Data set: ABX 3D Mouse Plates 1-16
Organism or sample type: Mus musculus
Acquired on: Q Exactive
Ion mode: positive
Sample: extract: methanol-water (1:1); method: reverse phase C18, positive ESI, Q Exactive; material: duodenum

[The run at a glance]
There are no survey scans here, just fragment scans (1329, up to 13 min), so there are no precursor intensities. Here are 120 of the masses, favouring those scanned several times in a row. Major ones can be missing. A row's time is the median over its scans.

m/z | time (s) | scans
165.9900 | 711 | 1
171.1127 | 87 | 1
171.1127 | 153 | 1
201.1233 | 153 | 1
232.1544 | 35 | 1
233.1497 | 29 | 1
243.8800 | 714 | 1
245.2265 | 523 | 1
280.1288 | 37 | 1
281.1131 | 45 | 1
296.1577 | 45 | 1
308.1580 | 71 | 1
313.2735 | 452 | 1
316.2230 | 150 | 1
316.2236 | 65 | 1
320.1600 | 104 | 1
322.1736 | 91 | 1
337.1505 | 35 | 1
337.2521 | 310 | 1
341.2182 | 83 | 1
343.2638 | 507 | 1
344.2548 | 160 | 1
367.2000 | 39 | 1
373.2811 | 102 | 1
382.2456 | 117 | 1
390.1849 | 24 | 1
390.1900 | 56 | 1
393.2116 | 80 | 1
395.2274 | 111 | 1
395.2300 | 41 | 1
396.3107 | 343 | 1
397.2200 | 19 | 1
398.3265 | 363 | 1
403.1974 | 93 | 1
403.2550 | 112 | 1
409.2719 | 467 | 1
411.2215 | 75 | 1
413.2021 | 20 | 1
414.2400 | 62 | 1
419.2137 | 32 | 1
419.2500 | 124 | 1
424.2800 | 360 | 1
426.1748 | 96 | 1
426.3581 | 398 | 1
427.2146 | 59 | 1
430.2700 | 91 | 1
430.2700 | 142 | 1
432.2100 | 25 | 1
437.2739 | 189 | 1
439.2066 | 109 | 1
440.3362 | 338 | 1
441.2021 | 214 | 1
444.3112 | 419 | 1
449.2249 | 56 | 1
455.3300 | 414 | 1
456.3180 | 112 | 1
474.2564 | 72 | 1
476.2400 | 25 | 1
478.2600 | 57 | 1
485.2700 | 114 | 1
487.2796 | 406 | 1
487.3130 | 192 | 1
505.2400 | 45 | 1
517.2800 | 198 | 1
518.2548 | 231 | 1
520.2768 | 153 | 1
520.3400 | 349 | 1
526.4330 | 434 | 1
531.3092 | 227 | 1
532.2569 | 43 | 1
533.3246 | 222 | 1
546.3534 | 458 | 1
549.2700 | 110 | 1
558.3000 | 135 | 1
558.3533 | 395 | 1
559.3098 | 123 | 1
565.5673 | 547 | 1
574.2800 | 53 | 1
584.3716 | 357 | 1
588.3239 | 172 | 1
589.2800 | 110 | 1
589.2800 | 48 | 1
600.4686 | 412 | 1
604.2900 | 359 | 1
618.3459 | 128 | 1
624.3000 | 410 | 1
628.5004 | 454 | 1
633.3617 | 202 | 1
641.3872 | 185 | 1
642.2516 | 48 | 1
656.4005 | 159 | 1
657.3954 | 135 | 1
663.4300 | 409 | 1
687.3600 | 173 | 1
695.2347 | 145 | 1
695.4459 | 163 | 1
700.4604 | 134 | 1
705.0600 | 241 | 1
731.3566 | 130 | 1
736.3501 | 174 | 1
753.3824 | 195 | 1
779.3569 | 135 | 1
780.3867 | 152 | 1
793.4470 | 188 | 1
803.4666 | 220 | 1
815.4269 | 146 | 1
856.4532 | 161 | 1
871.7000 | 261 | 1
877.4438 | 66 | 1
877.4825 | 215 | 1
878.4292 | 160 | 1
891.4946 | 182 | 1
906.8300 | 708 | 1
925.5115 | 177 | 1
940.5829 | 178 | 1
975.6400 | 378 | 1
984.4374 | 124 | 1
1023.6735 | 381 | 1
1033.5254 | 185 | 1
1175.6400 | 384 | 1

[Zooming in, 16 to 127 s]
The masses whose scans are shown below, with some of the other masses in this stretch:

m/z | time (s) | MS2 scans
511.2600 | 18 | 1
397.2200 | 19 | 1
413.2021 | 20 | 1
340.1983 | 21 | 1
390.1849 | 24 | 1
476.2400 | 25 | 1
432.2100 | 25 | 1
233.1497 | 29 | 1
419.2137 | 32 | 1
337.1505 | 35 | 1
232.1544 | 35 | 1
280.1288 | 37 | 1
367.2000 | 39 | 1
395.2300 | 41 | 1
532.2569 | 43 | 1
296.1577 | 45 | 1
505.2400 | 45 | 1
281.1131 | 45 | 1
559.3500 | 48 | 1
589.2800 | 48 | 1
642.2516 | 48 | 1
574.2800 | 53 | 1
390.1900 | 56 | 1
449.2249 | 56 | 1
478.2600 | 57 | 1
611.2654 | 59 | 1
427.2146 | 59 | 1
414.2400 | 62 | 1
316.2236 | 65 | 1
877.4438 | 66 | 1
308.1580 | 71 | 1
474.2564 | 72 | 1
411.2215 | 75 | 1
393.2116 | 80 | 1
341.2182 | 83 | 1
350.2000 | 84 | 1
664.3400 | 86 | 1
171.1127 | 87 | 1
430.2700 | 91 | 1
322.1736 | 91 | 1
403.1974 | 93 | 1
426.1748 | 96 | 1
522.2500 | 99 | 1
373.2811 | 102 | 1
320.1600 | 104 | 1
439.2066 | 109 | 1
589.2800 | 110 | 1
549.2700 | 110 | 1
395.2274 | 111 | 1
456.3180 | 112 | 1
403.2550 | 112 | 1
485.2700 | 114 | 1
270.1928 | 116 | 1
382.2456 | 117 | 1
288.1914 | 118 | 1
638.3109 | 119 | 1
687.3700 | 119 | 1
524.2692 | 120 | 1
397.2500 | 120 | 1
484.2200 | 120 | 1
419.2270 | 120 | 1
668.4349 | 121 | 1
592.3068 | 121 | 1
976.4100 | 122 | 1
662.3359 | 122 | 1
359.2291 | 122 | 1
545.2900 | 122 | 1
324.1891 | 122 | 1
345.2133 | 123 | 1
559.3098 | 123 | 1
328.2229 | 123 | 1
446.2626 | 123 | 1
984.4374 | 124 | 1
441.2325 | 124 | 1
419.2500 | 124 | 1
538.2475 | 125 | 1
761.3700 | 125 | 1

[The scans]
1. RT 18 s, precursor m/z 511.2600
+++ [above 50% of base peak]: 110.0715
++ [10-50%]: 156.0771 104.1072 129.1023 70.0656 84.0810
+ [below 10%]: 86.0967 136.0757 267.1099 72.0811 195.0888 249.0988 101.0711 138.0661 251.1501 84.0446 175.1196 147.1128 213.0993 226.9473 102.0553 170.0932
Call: Small ions: 156.0771 C6H10N3O2+, 110.0715 C5H8N3+, 104.1072 C5H14NO+, 84.0810 C5H10N+, 70.0656 C4H8N+.

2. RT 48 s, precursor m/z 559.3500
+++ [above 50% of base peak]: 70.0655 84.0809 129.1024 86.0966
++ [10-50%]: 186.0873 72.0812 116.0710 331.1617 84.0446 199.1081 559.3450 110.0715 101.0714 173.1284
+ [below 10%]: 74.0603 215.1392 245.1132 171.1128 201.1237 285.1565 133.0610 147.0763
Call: Small ions: 116.0710 C5H10NO2+, 86.0966 C5H12N+, 84.0809 C5H10N+, 72.0812 C4H10N+, 70.0655 C4H8N+. Formula candidates: C30H47N4O6+ 0.10.

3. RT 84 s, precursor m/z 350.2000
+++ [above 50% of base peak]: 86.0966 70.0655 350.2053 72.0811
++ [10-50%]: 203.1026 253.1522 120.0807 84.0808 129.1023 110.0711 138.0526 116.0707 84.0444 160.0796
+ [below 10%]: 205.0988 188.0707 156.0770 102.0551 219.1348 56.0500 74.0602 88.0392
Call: Small ions: 120.0807 C8H10N+, 86.0966 C5H12N+, 84.0808 C5H10N+, 72.0811 C4H10N+, 70.0655 C4H8N+.

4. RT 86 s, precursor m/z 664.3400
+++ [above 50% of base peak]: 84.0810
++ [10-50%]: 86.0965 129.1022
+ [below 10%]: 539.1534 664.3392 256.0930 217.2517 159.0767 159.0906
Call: Small ions: 159.0767 C6H11N2O3+, 86.0965 C5H12N+, 84.0810 C5H10N+. Formula candidates: C28H50N5O13+ 0.21.

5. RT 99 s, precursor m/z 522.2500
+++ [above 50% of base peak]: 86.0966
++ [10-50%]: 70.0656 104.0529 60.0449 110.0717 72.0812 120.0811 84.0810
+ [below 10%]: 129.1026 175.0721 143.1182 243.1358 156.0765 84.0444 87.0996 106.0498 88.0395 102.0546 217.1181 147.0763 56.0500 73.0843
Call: Small ions: 110.0717 C5H8N3+, 86.0966 C5H12N+, 72.0812 C4H10N+, 70.0656 C4H8N+, 60.0449 C2H6NO+.

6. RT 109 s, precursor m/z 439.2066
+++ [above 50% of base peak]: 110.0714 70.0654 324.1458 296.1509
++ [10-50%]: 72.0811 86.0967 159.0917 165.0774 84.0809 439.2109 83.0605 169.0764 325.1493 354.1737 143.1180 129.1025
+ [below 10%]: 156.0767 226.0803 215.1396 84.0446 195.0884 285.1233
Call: [M+H]+ of C22H26N6O4; probably NC(Cc1cnc[nH]1)C(=O)NC(Cc1c[nH]c2ccccc12)C(=O)N1CCCC1C(=O)O or a near isomer. Likely class: Carboxylic acids and derivatives.

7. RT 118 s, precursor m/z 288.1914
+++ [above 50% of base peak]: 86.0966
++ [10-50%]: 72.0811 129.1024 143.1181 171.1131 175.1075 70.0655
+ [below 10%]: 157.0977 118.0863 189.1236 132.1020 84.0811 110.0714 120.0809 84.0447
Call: Tentatively Ile-Gly-Val, CCC(C)C(N)C(=O)NCC(=O)NC(C(=O)O)C(C)C or a related isomer (C13H25N3O4, [M+H]+). Likely class: Polypeptides.

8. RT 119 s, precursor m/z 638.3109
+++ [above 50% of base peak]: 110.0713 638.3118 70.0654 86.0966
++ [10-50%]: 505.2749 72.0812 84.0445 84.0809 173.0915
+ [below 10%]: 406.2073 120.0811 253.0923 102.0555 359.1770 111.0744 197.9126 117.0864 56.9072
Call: Best ion formula, uncertain: C26H45N7NaO10+. This ion alone may not settle the call.

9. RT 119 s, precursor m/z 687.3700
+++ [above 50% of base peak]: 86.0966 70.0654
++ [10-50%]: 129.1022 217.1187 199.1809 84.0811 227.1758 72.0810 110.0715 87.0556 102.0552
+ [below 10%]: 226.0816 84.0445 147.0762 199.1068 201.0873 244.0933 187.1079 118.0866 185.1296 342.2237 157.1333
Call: Small ions: 110.0715 C5H8N3+, 86.0966 C5H12N+, 84.0811 C5H10N+, 72.0810 C4H10N+, 70.0654 C4H8N+.

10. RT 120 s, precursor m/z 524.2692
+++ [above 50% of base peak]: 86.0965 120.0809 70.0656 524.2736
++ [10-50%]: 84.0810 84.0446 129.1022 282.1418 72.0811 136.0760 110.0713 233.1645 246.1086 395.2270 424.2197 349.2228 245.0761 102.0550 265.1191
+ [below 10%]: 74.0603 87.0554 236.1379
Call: Mass differences fit C5H7NO3 to 395.2270. Small ions: 120.0809 C8H10N+, 86.0965 C5H12N+, 84.0810 C5H10N+, 84.0446 C4H6NO+, 70.0656 C4H8N+.

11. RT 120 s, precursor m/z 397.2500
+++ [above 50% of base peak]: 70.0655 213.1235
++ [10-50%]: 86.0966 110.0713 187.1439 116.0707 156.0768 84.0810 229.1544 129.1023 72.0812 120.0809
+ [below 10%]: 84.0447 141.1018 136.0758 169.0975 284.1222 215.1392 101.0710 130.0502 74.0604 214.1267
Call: Small ions: 156.0768 C6H10N3O2+, 116.0707 C5H10NO2+, 110.0713 C5H8N3+, 86.0966 C5H12N+, 70.0655 C4H8N+.

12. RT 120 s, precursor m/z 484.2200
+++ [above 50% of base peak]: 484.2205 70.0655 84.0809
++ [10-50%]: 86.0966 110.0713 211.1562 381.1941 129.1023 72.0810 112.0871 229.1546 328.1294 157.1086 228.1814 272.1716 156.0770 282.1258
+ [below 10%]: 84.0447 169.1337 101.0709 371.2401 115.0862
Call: Small ions: 110.0713 C5H8N3+, 86.0966 C5H12N+, 84.0809 C5H10N+, 72.0810 C4H10N+, 70.0655 C4H8N+.

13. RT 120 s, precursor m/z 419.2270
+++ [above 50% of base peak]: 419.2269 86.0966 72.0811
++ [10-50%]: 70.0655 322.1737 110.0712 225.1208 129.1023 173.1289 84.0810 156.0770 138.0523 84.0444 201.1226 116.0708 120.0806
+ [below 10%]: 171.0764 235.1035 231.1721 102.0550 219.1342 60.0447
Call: Small ions: 173.1289 C8H17N2O2+, 110.0712 C5H8N3+, 86.0966 C5H12N+, 72.0811 C4H10N+, 70.0655 C4H8N+.

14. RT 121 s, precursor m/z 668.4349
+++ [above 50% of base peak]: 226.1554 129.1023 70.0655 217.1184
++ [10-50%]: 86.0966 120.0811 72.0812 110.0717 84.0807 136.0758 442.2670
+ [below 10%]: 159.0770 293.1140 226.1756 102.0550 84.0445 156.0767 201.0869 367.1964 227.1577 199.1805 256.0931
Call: Best ion formula, uncertain: C32H58N7O8+. This ion alone may not settle the call.

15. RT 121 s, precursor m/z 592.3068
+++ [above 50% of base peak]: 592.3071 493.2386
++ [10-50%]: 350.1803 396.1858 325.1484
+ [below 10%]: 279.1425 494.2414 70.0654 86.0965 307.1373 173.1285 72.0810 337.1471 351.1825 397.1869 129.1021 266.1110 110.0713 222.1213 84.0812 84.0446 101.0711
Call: Best ion formula, uncertain: C25H43N7NaO8+.

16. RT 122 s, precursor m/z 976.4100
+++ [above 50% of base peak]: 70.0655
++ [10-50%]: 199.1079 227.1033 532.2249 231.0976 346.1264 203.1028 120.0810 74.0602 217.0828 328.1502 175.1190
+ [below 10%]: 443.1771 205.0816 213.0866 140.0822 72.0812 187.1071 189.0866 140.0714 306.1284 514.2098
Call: Small ions: 140.0822 C6H10N3O+, 120.0810 C8H10N+, 74.0602 C3H8NO+, 72.0812 C4H10N+, 70.0655 C4H8N+.

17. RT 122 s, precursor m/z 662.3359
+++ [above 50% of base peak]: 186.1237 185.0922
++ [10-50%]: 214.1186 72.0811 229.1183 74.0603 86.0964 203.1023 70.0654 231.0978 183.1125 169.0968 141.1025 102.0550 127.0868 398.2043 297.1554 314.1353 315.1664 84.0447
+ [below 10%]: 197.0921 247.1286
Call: Assigned ions: 186.1237 C8H16N3O2+, 185.0922 C8H13N2O3+. Ion C27H48N7O12+, likely [M+H]+ of C27H47N7O12; structure open.
Possible structures for C27H47N7O12 [M+H]+ (probability):
  CC(C)C(NC(=O)C(CCC(=O)O)NC(=O)C(NC(=O)C(NC(=O)C(NC(=O)C(N)CC(N)=O)C(C)C)C(C)O)C(C)O)C(=O)O (in silico) (0.20)
  none of these (0.80)

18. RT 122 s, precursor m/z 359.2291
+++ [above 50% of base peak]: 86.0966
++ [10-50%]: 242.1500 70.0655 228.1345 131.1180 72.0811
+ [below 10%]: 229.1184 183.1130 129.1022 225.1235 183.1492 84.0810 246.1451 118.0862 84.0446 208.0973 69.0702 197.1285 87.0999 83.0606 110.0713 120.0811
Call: Tentatively Ile-Gln-Val, CCC(C)C(N)C(=O)NC(CCC(N)=O)C(=O)NC(C(=O)O)C(C)C or a related isomer (C16H30N4O5, [M+H]+). Likely class: Carboxylic acids and derivatives.
Possible structures for C16H30N4O5 [M+H]+ (probability):
  Ile-Gln-Val, CCC(C)C(N)C(=O)NC(CCC(N)=O)C(=O)NC(C(=O)O)C(C)C (0.38)
  Leu-Gln-Val, CC(C)CC(N)C(=O)NC(CCC(N)=O)C(=O)NC(C(=O)O)C(C)C (0.11)
  none of these (0.51)

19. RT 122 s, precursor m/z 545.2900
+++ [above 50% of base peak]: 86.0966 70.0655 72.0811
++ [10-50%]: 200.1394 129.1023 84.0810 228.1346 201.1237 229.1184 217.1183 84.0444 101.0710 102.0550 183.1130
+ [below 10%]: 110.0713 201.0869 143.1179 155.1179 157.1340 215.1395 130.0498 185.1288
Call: Small ions: 86.0966 C5H12N+, 84.0810 C5H10N+, 84.0444 C4H6NO+, 72.0811 C4H10N+, 70.0655 C4H8N+.

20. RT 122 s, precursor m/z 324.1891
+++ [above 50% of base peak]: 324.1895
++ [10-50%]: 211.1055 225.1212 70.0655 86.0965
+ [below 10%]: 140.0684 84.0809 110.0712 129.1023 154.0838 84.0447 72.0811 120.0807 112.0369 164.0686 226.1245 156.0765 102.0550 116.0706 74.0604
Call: Fragment formulas: 225.1212 C9H18N2NaO3+, 211.1055 C8H16N2NaO3+, 86.0965 C5H12N+, 70.0655 C4H8N+. Ion C14H27N3NaO4+, likely [M+Na]+ of C14H27N3O4; structure open.

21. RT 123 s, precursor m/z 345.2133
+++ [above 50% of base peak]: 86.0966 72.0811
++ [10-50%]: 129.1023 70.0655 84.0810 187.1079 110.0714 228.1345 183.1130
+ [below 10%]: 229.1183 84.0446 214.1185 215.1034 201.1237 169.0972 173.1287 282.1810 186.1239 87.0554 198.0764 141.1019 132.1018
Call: Fragments: 86.0966 C5H12N+, 72.0811 C4H10N+. Ion C15H29N4O5+, likely [M+H]+ of C15H28N4O5; structure open.
Possible structures for C15H28N4O5 [M+H]+ (probability):
  Val-Asn-Ile, CCC(C)C(NC(=O)C(CC(N)=O)NC(=O)C(N)C(C)C)C(=O)O (0.15)
  none of these (0.85)

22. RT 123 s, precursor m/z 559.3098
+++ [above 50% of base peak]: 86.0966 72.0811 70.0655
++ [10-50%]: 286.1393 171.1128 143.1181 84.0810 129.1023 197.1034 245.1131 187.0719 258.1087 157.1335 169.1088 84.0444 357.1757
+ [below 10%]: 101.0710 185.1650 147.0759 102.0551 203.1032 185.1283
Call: Best ion formula, uncertain: C24H43N6O9+.

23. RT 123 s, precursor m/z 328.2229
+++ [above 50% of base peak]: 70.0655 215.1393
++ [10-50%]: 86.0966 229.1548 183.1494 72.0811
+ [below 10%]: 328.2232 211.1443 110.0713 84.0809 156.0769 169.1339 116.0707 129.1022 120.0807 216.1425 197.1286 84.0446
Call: Ion C16H30N3O4+, likely [M+H]+ of C16H29N3O4; structure open. Likely class: Carboxylic acids and derivatives.
Possible structures for C16H29N3O4 [M+H]+ (probability):
  Ile-Pro-Val, CCC(C)C(N)C(=O)N1CCCC1C(=O)NC(C(=O)O)C(C)C (0.28)
  Leu-Pro-Val, CC(C)CC(N)C(=O)N1CCCC1C(=O)NC(C(=O)O)C(C)C (0.10)
  CCC(C)C(NC(=O)C1CCCN1C(=O)C(N)C(C)C)C(=O)O (0.03)
  none of these (0.59)

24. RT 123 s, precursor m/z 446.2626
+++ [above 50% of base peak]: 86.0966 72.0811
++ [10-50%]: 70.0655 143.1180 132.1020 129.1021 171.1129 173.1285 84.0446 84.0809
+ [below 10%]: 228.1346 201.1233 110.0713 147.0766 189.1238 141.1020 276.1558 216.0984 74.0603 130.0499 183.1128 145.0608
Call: Assigned product ions: 171.1129 C8H15N2O2+, 143.1180 C7H15N2O+, 132.1020 C6H14NO2+, 86.0966 C5H12N+, 72.0811 C4H10N+, 70.0655 C4H8N+. Best ion formula, uncertain: C19H36N5O7+.

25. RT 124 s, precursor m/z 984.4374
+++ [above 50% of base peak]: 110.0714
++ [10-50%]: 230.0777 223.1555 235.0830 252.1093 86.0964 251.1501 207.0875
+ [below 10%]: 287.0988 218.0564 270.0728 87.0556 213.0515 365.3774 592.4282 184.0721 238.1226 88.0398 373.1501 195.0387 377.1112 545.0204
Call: Small ions: 110.0714 C5H8N3+, 86.0964 C5H12N+.

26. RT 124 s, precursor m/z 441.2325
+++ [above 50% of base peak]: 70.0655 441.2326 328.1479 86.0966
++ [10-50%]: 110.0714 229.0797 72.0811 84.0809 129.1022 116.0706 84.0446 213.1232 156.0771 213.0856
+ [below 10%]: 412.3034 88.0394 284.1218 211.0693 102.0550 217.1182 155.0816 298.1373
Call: Fragment formulas: 328.1479 C12H23N3NaO6+, 110.0714 C5H8N3+, 86.0966 C5H12N+, 70.0655 C4H8N+. Best ion formula, uncertain: C18H34N4NaO7+.

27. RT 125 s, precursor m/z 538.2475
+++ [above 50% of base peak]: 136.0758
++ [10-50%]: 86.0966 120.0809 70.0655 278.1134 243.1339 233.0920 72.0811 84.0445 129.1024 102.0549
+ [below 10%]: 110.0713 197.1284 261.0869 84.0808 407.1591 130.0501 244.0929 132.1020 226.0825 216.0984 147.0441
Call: Small ions: 136.0758 C8H10NO+, 120.0809 C8H10N+, 86.0966 C5H12N+, 72.0811 C4H10N+, 70.0655 C4H8N+.

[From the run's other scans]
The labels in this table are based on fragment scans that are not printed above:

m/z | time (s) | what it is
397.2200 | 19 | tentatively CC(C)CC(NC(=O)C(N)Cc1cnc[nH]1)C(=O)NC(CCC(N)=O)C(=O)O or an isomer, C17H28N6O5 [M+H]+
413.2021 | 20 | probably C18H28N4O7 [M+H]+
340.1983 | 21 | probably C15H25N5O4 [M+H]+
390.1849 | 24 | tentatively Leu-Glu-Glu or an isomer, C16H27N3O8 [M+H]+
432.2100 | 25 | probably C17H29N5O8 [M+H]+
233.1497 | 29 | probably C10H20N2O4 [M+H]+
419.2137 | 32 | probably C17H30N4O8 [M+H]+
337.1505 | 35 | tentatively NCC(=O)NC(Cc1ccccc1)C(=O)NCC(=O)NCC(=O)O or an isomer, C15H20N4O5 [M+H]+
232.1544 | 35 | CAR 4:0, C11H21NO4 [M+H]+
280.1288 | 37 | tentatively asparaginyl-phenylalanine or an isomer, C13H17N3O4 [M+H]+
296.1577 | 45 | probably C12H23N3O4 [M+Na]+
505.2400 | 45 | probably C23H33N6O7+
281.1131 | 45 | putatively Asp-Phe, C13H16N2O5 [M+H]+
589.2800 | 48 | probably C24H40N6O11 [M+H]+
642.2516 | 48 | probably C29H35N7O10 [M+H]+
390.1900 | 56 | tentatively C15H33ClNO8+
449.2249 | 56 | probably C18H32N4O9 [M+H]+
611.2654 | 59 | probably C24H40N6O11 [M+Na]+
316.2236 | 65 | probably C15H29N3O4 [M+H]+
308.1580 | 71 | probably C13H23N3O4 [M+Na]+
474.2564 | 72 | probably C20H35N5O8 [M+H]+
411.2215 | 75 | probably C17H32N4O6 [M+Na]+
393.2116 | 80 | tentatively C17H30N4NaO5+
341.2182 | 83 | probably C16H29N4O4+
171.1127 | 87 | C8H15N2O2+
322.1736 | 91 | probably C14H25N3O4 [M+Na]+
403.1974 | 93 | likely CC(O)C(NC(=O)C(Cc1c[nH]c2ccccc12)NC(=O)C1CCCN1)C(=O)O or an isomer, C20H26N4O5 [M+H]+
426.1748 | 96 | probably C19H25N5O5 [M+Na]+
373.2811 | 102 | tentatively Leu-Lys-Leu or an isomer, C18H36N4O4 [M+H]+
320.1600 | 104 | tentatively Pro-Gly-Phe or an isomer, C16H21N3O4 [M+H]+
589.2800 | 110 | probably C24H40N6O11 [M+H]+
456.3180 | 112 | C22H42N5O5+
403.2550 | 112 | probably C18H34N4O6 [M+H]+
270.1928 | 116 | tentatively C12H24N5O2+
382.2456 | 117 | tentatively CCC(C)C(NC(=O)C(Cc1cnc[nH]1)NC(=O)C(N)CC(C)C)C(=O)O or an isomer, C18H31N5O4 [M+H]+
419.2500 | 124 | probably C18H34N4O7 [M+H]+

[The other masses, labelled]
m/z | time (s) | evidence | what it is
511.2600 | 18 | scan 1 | not assigned
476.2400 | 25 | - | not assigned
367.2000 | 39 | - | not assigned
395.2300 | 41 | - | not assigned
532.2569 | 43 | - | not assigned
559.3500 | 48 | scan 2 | not assigned
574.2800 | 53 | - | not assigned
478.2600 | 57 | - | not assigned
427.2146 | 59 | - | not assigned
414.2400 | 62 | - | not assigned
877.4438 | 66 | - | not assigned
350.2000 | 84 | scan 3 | not assigned
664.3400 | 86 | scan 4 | not assigned
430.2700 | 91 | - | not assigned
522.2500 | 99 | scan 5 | not assigned
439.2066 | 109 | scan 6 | likely NC(Cc1cnc[nH]1)C(=O)NC(Cc1c[nH]c2ccccc12)C(=O)N1CCCC1C(=O)O or an isomer, C22H26N6O4 [M+H]+
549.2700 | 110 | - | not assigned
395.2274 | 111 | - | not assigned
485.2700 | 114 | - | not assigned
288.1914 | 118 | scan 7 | tentatively Ile-Gly-Val or an isomer, C13H25N3O4 [M+H]+
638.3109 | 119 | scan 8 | tentatively C26H45N7NaO10+
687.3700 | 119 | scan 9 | not assigned
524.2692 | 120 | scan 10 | not assigned
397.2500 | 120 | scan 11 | not assigned
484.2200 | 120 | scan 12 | not assigned
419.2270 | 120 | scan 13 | not assigned
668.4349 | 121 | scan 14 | tentatively C32H58N7O8+
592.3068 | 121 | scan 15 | tentatively C25H43N7NaO8+
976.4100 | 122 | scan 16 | not assigned
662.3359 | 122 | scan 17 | probably C27H47N7O12 [M+H]+
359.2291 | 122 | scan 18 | tentatively Ile-Gln-Val or an isomer, C16H30N4O5 [M+H]+
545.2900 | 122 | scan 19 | not assigned
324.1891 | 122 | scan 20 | probably C14H27N3O4 [M+Na]+
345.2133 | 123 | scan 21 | probably C15H28N4O5 [M+H]+
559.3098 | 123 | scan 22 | tentatively C24H43N6O9+
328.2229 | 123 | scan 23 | probably C16H29N3O4 [M+H]+
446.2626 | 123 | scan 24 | tentatively C19H36N5O7+
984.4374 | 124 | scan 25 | not assigned
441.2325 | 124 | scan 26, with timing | probably [M+Na]+ of the molecule that gives 419.2500 (C18H34N4O7)
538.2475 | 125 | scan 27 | not assigned
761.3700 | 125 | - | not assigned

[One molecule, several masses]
- At 124 s, 2 masses probably come from one molecule, C18H34N4O7: 419.2500 [M+H]+ and 441.2325 [M+Na]+.